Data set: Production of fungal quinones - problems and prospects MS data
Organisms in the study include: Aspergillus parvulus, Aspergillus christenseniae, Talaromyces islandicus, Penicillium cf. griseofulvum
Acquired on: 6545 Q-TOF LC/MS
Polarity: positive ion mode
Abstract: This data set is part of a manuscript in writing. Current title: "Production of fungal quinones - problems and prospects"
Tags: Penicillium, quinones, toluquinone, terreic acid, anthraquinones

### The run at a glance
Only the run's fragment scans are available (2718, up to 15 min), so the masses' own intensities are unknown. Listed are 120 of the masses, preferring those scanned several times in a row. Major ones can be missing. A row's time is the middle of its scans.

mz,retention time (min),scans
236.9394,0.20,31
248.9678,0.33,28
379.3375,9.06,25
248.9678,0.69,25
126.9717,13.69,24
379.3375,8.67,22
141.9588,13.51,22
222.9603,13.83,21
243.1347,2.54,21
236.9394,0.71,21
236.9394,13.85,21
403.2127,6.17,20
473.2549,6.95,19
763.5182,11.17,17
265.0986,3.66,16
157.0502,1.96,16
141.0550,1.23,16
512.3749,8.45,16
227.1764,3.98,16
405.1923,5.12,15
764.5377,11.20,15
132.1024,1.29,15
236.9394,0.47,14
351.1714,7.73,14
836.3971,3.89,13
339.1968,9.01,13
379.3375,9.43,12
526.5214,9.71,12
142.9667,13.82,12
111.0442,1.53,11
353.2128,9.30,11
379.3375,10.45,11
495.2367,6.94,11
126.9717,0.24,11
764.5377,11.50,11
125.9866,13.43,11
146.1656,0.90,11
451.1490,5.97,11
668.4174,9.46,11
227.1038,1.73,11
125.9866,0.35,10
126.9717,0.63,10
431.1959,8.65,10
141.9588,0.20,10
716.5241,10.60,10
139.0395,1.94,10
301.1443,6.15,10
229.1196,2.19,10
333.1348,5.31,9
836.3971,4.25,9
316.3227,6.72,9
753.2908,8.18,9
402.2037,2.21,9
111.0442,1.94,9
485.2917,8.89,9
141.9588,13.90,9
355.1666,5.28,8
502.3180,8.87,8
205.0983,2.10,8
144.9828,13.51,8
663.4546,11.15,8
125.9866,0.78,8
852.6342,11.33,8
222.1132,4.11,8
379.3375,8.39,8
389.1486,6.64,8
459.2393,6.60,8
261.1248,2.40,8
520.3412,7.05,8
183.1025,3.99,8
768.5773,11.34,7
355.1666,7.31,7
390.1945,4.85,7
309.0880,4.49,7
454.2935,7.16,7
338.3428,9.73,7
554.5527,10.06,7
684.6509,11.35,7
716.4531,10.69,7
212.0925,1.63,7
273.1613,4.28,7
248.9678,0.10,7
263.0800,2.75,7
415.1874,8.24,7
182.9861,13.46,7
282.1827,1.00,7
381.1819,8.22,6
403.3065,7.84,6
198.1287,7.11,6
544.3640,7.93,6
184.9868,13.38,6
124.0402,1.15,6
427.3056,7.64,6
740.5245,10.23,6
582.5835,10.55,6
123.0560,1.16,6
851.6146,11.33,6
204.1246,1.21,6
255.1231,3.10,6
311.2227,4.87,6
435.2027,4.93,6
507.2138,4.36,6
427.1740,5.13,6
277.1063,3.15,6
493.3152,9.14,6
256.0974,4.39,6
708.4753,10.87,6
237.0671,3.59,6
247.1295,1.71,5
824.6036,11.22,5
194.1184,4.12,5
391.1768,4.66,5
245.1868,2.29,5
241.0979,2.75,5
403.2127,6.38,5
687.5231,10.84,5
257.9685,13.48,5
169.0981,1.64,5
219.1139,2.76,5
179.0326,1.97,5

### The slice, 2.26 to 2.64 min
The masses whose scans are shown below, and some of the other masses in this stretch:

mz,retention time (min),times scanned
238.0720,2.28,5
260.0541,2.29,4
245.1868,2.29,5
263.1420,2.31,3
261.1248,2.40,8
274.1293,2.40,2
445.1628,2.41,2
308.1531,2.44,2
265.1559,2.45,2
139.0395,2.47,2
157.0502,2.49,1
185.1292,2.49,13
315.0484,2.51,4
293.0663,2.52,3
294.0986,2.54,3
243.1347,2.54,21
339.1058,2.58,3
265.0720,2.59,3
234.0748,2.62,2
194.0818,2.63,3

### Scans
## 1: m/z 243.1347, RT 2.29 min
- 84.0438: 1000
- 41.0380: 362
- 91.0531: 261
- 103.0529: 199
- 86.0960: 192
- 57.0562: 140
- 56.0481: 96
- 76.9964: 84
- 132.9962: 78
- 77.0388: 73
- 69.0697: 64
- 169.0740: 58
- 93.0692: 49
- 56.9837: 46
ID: Best ion formula, uncertain: C11H19N2O4+. Class: Carboxylic acids and derivatives.
Ranked candidates: Pyroglutamylleucine, CC(C)CC(NC(=O)C1CCC(=O)N1)C(=O)O as [M+H]+ 0.15 | CC(C)CC1NC(=O)C(CCC(=O)O)NC1=O as [M+H]+ 0.04 | Glu-Leu, CC(C)CC(NC(=O)C(N)CCC(=O)O)C(=O)O as [M+H-H2O]+ 0.03 | something else 0.78
Assigned peaks: 103.0529 = C8H7+ | 93.0692 = C7H9+ | 91.0531 = C7H7+ | 86.0960 = C5H12N+ | 84.0438 = C4H6NO+ | 77.0388 = C6H5+ | 69.0697 = C5H9+ | 56.0481 = C3H6N+ | 41.0380 = C3H5+

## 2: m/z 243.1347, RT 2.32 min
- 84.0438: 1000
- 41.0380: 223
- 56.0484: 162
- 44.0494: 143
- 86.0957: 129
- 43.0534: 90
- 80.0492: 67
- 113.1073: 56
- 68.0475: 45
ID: Likely formula C11H18N2O4 ([M+H]+, ion C11H19N2O4+). Class: Carboxylic acids and derivatives.
Ranked candidates: Pyroglutamylleucine, CC(C)CC(NC(=O)C1CCC(=O)N1)C(=O)O as [M+H]+ 0.16 | CC(C)CC1NC(=O)C(CCC(=O)O)NC1=O as [M+H]+ 0.04 | Glu-Leu, CC(C)CC(NC(=O)C(N)CCC(=O)O)C(=O)O as [M+H-H2O]+ 0.03 | something else 0.77
Assigned peaks: 113.1073 = C6H13N2+ | 86.0957 = C5H12N+ | 84.0438 = C4H6NO+ | 80.0492 = C5H6N+ | 56.0484 = C3H6N+ | 44.0494 = C2H6N+ | 43.0534 = C3H7+ | 41.0380 = C3H5+

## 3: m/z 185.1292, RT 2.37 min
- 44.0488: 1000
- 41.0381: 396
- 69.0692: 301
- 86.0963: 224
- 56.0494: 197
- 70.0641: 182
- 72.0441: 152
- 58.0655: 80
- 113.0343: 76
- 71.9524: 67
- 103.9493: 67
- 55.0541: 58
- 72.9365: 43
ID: Likely formula C9H16N2O2 ([M+H]+, ion C9H17N2O2+).
Ranked candidates for C9H16N2O2 [M+H]+: 3-[(2S)-Butan-2-yl]-6-methylpiperazine-2,5-dione, CCC(C)C1NC(=O)C(C)NC1=O 0.13 | 3-butan-2-yl-1-methylpiperazine-2,5-dione, CCC(C)C1NC(=O)CN(C)C1=O 0.10 | 5-[(2S)-butan-2-yl]-3-ethylimidazolidine-2,4-dione, CCC(C)C1NC(=O)N(CC)C1=O 0.04 | something else 0.73
Assigned peaks: 113.0343 = C4H5N2O2+ | 86.0963 = C5H12N+ | 72.0441 = C3H6NO+ | 70.0641 = C4H8N+ | 69.0692 = C5H9+ | 58.0655 = C3H8N+ | 56.0494 = C3H6N+ | 55.0541 = C4H7+ | 44.0488 = C2H6N+ | 41.0381 = C3H5+

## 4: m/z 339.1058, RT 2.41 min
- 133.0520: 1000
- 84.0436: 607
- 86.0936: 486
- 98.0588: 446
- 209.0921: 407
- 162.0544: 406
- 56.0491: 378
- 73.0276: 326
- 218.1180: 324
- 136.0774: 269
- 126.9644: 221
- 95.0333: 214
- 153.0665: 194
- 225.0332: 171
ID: By mass alone: 84.0436 C4H6NO+, 73.0276 C3H5O2+, 56.0491 C3H6N+. Possible markers: 84.0436 (glutamate or glutamine fragment).

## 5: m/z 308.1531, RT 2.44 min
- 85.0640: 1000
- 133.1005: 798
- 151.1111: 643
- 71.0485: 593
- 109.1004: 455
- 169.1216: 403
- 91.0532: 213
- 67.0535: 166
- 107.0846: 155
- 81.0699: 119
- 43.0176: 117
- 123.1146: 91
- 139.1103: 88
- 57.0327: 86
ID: Composition C13H26NO5S+; not identified further. Class: Carboxylic acids and derivatives.
Assigned peaks: 169.1216 = C10H17O2+ | 151.1111 = C10H15O+ | 139.1103 = C9H15O+ | 133.1005 = C10H13+ | 109.1004 = C8H13+ | 107.0846 = C8H11+ | 91.0532 = C7H7+ | 85.0640 = C5H9O+ | 81.0699 = C6H9+ | 71.0485 = C4H7O+ | 67.0535 = C5H7+ | 57.0327 = C3H5O+ | 43.0176 = C2H3O+

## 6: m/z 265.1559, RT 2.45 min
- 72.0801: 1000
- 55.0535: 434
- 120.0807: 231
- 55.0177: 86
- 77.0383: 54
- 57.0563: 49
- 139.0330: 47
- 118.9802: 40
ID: Likely Valylphenylalanine, CC(C)C(N)C(=O)NC(Cc1ccccc1)C(=O)O or a close isomer (C14H20N2O3, [M+H]+). Class: Carboxylic acids and derivatives.
Assigned peaks: 120.0807 = C8H10N+ | 77.0383 = C6H5+ | 72.0801 = C4H10N+ | 55.0535 = C4H7+ | 55.0177 = C3H3O+

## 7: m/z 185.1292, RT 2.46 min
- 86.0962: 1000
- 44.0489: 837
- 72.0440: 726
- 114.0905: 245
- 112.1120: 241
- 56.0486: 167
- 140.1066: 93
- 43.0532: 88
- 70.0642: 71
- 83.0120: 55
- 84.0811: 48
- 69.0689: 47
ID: Composition C9H17N2O2+; not identified further.
Assigned peaks: 140.1066 = C8H14NO+ | 114.0905 = C6H12NO+ | 112.1120 = C7H14N+ | 86.0962 = C5H12N+ | 84.0811 = C5H10N+ | 83.0120 = C4H3O2+ | 72.0440 = C3H6NO+ | 70.0642 = C4H8N+ | 69.0689 = C5H9+ | 56.0486 = C3H6N+ | 44.0489 = C2H6N+ | 43.0532 = C3H7+

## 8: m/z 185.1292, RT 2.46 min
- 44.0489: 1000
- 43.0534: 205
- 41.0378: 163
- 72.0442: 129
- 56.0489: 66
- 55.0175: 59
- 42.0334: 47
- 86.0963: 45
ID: Likely formula C9H16N2O2 ([M+H]+, ion C9H17N2O2+). Class: Carboxylic acids and derivatives.
Assigned peaks: 86.0963 = C5H12N+ | 72.0442 = C3H6NO+ | 56.0489 = C3H6N+ | 55.0175 = C3H3O+ | 44.0489 = C2H6N+ | 43.0534 = C3H7+ | 42.0334 = C2H4N+ | 41.0378 = C3H5+

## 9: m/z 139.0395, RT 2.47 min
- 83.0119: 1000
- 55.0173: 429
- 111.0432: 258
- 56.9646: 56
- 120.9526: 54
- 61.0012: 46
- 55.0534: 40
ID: Composition C7H7O3+; not identified further.
Assigned peaks: 111.0432 = C6H7O2+ | 83.0119 = C4H3O2+ | 55.0534 = C4H7+ | 55.0173 = C3H3O+

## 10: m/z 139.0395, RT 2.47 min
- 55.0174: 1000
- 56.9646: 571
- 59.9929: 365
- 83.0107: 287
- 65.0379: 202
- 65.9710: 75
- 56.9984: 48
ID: Composition C7H7O3+; not identified further. Some main peaks are unassigned, so the spectrum may be mixed.

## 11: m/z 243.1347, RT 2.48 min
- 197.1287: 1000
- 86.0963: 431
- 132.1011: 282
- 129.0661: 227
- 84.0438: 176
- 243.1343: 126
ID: Likely formula C11H18N2O4 ([M+H]+, ion C11H19N2O4+). Class: Carboxylic acids and derivatives.
Ranked candidates for C11H18N2O4 [M+H]+: 3-(5-butan-2-yl-3,6-dioxopiperazin-2-yl)propanoic acid, CCC(C)C1NC(=O)C(CCC(=O)O)NC1=O 0.07 | PyroglutamylIsoleucine, CCC(C)C(NC(=O)C1CCC(=O)N1)C(=O)O 0.06 | Pyroglutamylleucine, CC(C)CC(NC(=O)C1CCC(=O)N1)C(=O)O 0.05 | something else 0.82
Assigned peaks: 243.1343 = C11H19N2O4+ precursor | 197.1287 = C10H17N2O2+ | 132.1011 = C6H14NO2+ | 129.0661 = C5H9N2O2+ | 86.0963 = C5H12N+ | 84.0438 = C4H6NO+

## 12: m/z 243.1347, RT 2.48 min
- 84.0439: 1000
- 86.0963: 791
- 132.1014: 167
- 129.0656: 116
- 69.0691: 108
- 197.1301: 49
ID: Composition C11H19N2O4+; not identified further. Class: Carboxylic acids and derivatives.
Assigned peaks: 132.1014 = C6H14NO2+ | 129.0656 = C5H9N2O2+ | 86.0963 = C5H12N+ | 84.0439 = C4H6NO+ | 69.0691 = C5H9+

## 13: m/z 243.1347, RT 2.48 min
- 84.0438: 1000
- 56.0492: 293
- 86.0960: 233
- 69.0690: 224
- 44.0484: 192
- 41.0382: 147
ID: Likely formula C11H18N2O4 ([M+H]+, ion C11H19N2O4+). Class: Carboxylic acids and derivatives.
Ranked candidates: Pyroglutamylleucine, CC(C)CC(NC(=O)C1CCC(=O)N1)C(=O)O as [M+H]+ 0.16 | CC(C)CC1NC(=O)C(CCC(=O)O)NC1=O as [M+H]+ 0.04 | Glu-Leu, CC(C)CC(NC(=O)C(N)CCC(=O)O)C(=O)O as [M+H-H2O]+ 0.03 | something else 0.77
Assigned peaks: 86.0960 = C5H12N+ | 84.0438 = C4H6NO+ | 69.0690 = C5H9+ | 56.0492 = C3H6N+ | 44.0484 = C2H6N+ | 41.0382 = C3H5+

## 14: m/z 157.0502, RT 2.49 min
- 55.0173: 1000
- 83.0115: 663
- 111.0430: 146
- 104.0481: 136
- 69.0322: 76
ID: Likely formula C7H8O4 ([M+H]+, ion C7H9O4+).
Assigned peaks: 111.0430 = C6H7O2+ | 83.0115 = C4H3O2+ | 69.0322 = C4H5O+ | 55.0173 = C3H3O+

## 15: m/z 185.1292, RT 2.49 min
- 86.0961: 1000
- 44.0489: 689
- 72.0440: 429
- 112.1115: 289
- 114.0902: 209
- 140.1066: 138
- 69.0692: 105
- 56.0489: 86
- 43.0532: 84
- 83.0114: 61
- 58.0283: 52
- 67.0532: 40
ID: Composition C9H17N2O2+; not identified further. Class: Carboxylic acids and derivatives.
Assigned peaks: 140.1066 = C8H14NO+ | 114.0902 = C6H12NO+ | 112.1115 = C7H14N+ | 86.0961 = C5H12N+ | 83.0114 = C4H3O2+ | 72.0440 = C3H6NO+ | 69.0692 = C5H9+ | 67.0532 = C5H7+ | 58.0283 = C2H4NO+ | 56.0489 = C3H6N+ | 44.0489 = C2H6N+ | 43.0532 = C3H7+

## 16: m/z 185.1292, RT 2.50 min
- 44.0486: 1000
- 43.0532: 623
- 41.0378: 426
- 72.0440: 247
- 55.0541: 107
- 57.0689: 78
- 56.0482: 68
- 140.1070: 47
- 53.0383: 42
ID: Likely formula C9H16N2O2 ([M+H]+, ion C9H17N2O2+). Class: Carboxylic acids and derivatives.
Assigned peaks: 140.1070 = C8H14NO+ | 72.0440 = C3H6NO+ | 57.0689 = C4H9+ | 56.0482 = C3H6N+ | 55.0541 = C4H7+ | 53.0383 = C4H5+ | 44.0486 = C2H6N+ | 43.0532 = C3H7+ | 41.0378 = C3H5+

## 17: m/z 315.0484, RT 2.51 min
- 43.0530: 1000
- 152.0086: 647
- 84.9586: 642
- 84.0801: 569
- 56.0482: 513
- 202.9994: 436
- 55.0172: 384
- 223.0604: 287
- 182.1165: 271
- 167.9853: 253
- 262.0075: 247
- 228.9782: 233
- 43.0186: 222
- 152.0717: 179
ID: By mass alone: 84.0801 C5H10N+, 56.0482 C3H6N+, 55.0172 C3H3O+, 43.0530 C3H7+, 43.0186 C2H3O+. Possible markers: 84.0801 (lysine or pipecolate immonium).

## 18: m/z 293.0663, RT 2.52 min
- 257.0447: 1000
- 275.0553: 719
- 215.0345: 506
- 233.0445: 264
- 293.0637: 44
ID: Likely formula C14H12O7 ([M+H]+, ion C14H13O7+).
Ranked candidates for C14H12O7 [M+H]+: CC(=O)CC(O)c1coc2cc(O)cc(C(=O)O)c2c1=O 0.17 | something else 0.83
Assigned peaks: 293.0637 = C14H13O7+ precursor | 275.0553 = C14H11O6+ | 257.0447 = C14H9O5+ | 233.0445 = C12H9O5+ | 215.0345 = C12H7O4+

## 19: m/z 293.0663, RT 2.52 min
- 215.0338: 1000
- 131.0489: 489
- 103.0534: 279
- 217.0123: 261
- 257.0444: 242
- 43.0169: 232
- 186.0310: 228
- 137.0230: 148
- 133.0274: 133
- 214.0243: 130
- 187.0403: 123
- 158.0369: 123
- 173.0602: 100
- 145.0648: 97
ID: Likely formula C14H12O7 ([M+H]+, ion C14H13O7+).
Ranked candidates for C14H12O7 [M+H]+: CC(=O)CC(O)c1coc2cc(O)cc(C(=O)O)c2c1=O 0.23 | 3,4,5-triacetylphthalic acid, CC(=O)c1cc(C(=O)O)c(C(=O)O)c(C(C)=O)c1C(C)=O 0.03 | something else 0.74
Assigned peaks: 257.0444 = C14H9O5+ | 215.0338 = C12H7O4+ | 186.0310 = C11H6O3+• | 173.0602 = C11H9O2+ | 145.0648 = C10H9O+ | 137.0230 = C7H5O3+ | 133.0274 = C8H5O2+ | 131.0489 = C9H7O+ | 103.0534 = C8H7+ | 43.0169 = C2H3O+

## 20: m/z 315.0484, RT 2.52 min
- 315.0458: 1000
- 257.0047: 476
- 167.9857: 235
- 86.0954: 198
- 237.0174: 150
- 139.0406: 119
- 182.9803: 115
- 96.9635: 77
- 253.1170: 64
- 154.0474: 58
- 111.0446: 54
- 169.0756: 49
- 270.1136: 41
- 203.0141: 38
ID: Comes out with scan 18, and the two masses fit one molecule, C14H12O7, as [M+H]+ there and [M+Na]+ here. From this scan alone: By mass alone: 111.0446 C6H7O2+, 86.0954 C5H12N+. Possible markers: 86.0954 (leucine or isoleucine immonium).

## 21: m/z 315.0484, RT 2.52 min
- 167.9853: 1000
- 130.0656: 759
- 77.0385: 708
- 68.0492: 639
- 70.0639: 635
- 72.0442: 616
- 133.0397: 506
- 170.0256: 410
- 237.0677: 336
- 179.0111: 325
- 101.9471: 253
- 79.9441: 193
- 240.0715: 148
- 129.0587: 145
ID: Elutes with scan 18, and together they fit one molecule, C14H12O7, as [M+H]+ there and [M+Na]+ here. Going by this scan only: By mass alone: 77.0385 C6H5+, 72.0442 C3H6NO+, 70.0639 C4H8N+, 68.0492 C4H6N+. Possible markers: 70.0639 (proline immonium).

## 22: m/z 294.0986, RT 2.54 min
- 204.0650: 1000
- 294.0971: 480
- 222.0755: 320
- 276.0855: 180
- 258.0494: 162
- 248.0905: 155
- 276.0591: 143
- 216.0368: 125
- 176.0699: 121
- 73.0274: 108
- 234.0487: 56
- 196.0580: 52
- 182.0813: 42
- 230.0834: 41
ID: Composition C14H16NO6+; not identified further.
Assigned peaks: 294.0971 = C14H16NO6+ precursor | 276.0855 = C14H14NO5+ | 248.0905 = C13H14NO4+ | 222.0755 = C11H12NO4+ | 204.0650 = C11H10NO3+ | 182.0813 = C9H12NO3+ | 176.0699 = C10H10NO2+ | 73.0274 = C3H5O2+

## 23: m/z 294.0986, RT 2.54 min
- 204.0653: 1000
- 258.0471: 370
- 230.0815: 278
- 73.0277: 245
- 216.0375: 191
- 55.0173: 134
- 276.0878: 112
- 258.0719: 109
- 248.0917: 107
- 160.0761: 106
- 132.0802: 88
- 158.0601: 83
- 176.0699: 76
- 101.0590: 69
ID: Likely formula C14H15NO6 ([M+H]+, ion C14H16NO6+).
Assigned peaks: 248.0917 = C13H14NO4+ | 230.0815 = C13H12NO3+ | 204.0653 = C11H10NO3+ | 176.0699 = C10H10NO2+ | 160.0761 = C10H10NO+ | 158.0601 = C10H8NO+ | 132.0802 = C9H10N+ | 101.0590 = C5H9O2+ | 73.0277 = C3H5O2+ | 55.0173 = C3H3O+

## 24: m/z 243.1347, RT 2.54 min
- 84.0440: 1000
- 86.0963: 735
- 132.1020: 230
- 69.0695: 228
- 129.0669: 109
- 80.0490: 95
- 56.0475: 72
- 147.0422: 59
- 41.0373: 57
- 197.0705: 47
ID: Composition C11H19N2O4+; not identified further. Class: Carboxylic acids and derivatives.
Assigned peaks: 132.1020 = C6H14NO2+ | 86.0963 = C5H12N+ | 84.0440 = C4H6NO+ | 80.0490 = C5H6N+ | 69.0695 = C5H9+ | 41.0373 = C3H5+

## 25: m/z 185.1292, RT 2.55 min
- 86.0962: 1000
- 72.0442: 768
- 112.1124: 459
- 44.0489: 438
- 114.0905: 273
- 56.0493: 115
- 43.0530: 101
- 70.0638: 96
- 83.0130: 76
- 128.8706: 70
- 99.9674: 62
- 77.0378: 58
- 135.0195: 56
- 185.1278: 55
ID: Composition C9H17N2O2+; not identified further. Class: Carboxylic acids and derivatives.
Assigned peaks: 185.1278 = C9H17N2O2+ precursor | 114.0905 = C6H12NO+ | 112.1124 = C7H14N+ | 86.0962 = C5H12N+ | 83.0130 = C4H3O2+ | 77.0378 = C6H5+ | 72.0442 = C3H6NO+ | 70.0638 = C4H8N+ | 56.0493 = C3H6N+ | 44.0489 = C2H6N+ | 43.0530 = C3H7+

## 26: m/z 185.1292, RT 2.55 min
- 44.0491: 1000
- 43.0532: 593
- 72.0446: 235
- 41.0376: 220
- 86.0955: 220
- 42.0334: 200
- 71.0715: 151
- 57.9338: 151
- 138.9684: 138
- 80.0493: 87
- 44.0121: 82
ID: Likely formula C9H16N2O2 ([M+H]+, ion C9H17N2O2+). Class: Carboxylic acids and derivatives.
Assigned peaks: 86.0955 = C5H12N+ | 80.0493 = C5H6N+ | 72.0446 = C3H6NO+ | 44.0491 = C2H6N+ | 44.0121 = CH2NO+ | 43.0532 = C3H7+ | 42.0334 = C2H4N+ | 41.0376 = C3H5+

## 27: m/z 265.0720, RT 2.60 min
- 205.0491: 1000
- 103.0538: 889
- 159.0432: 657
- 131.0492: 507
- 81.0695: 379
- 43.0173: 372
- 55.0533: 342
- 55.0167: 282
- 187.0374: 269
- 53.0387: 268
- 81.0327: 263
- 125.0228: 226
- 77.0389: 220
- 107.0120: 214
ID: Likely formula C13H12O6 ([M+H]+, ion C13H13O6+).
Assigned peaks: 205.0491 = C11H9O4+ | 187.0374 = C11H7O3+ | 159.0432 = C10H7O2+ | 131.0492 = C9H7O+ | 125.0228 = C6H5O3+ | 103.0538 = C8H7+ | 81.0695 = C6H9+ | 81.0327 = C5H5O+ | 77.0389 = C6H5+ | 55.0533 = C4H7+ | 55.0167 = C3H3O+ | 53.0387 = C4H5+ | 43.0173 = C2H3O+

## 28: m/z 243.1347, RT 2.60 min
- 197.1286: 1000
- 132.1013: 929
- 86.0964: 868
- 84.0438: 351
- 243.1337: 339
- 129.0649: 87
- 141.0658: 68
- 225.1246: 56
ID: Likely formula C11H18N2O4 ([M+H]+, ion C11H19N2O4+). Class: Carboxylic acids and derivatives.
Ranked candidates for C11H18N2O4 [M+H]+: 3-(5-butan-2-yl-3,6-dioxopiperazin-2-yl)propanoic acid, CCC(C)C1NC(=O)C(CCC(=O)O)NC1=O 0.07 | PyroglutamylIsoleucine, CCC(C)C(NC(=O)C1CCC(=O)N1)C(=O)O 0.06 | Pyroglutamylleucine, CC(C)CC(NC(=O)C1CCC(=O)N1)C(=O)O 0.05 | something else 0.82
Assigned peaks: 243.1337 = C11H19N2O4+ precursor | 197.1286 = C10H17N2O2+ | 141.0658 = C6H9N2O2+ | 132.1013 = C6H14NO2+ | 129.0649 = C5H9N2O2+ | 86.0964 = C5H12N+ | 84.0438 = C4H6NO+

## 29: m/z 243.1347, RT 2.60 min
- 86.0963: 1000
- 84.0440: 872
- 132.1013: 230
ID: Composition C11H19N2O4+; not identified further.
Assigned peaks: 132.1013 = C6H14NO2+ | 86.0963 = C5H12N+ | 84.0440 = C4H6NO+

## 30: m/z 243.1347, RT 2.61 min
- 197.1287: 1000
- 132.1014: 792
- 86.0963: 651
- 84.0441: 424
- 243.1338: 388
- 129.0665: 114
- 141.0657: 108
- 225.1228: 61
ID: Likely formula C11H18N2O4 ([M+H]+, ion C11H19N2O4+).
Ranked candidates for C11H18N2O4 [M+H]+: 3-(5-butan-2-yl-3,6-dioxopiperazin-2-yl)propanoic acid, CCC(C)C1NC(=O)C(CCC(=O)O)NC1=O 0.07 | PyroglutamylIsoleucine, CCC(C)C(NC(=O)C1CCC(=O)N1)C(=O)O 0.06 | Pyroglutamylleucine, CC(C)CC(NC(=O)C1CCC(=O)N1)C(=O)O 0.05 | something else 0.82
Assigned peaks: 243.1338 = C11H19N2O4+ precursor | 225.1228 = C11H17N2O3+ | 197.1287 = C10H17N2O2+ | 141.0657 = C6H9N2O2+ | 132.1014 = C6H14NO2+ | 129.0665 = C5H9N2O2+ | 86.0963 = C5H12N+ | 84.0441 = C4H6NO+

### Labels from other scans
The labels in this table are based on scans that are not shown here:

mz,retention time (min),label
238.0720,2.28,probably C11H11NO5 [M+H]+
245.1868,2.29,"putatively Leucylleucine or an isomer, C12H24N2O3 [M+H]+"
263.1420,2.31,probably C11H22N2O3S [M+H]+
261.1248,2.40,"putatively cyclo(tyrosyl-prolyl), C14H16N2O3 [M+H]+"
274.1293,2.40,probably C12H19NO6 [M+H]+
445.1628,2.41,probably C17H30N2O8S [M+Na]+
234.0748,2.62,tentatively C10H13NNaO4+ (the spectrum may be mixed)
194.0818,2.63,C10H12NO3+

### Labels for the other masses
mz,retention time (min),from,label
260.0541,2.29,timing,probably [M+Na]+ of the molecule that gives 238.0720 (C11H11NO5)
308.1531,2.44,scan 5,C13H26NO5S+
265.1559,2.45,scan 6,"likely Valylphenylalanine or an isomer, C14H20N2O3 [M+H]+"
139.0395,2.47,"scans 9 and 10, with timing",probably [M+H-H2O]+ of the molecule that gives 157.0502 (C7H8O4)
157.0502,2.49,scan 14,probably C7H8O4 [M+H]+
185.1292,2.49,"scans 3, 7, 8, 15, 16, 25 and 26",probably C9H16N2O2 [M+H]+
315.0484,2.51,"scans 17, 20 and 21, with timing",probably [M+Na]+ of the molecule that gives 293.0663 (C14H12O7)
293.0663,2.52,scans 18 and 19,probably C14H12O7 [M+H]+
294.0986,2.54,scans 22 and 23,probably C14H15NO6 [M+H]+
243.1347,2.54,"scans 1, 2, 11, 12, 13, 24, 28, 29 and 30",probably C11H18N2O4 [M+H]+
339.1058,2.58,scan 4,unknown
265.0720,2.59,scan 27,probably C13H12O6 [M+H]+

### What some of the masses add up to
- At 2.28 min, 2 masses probably come from one molecule, C11H11NO5: 238.0720 [M+H]+ and 260.0541 [M+Na]+.
- At 2.49 min, 2 masses probably come from one molecule, C7H8O4: 157.0502 [M+H]+ and 139.0395 [M+H-H2O]+.
- At 2.52 min, 2 masses probably come from one molecule, C14H12O7: 293.0663 [M+H]+ and 315.0484 [M+Na]+.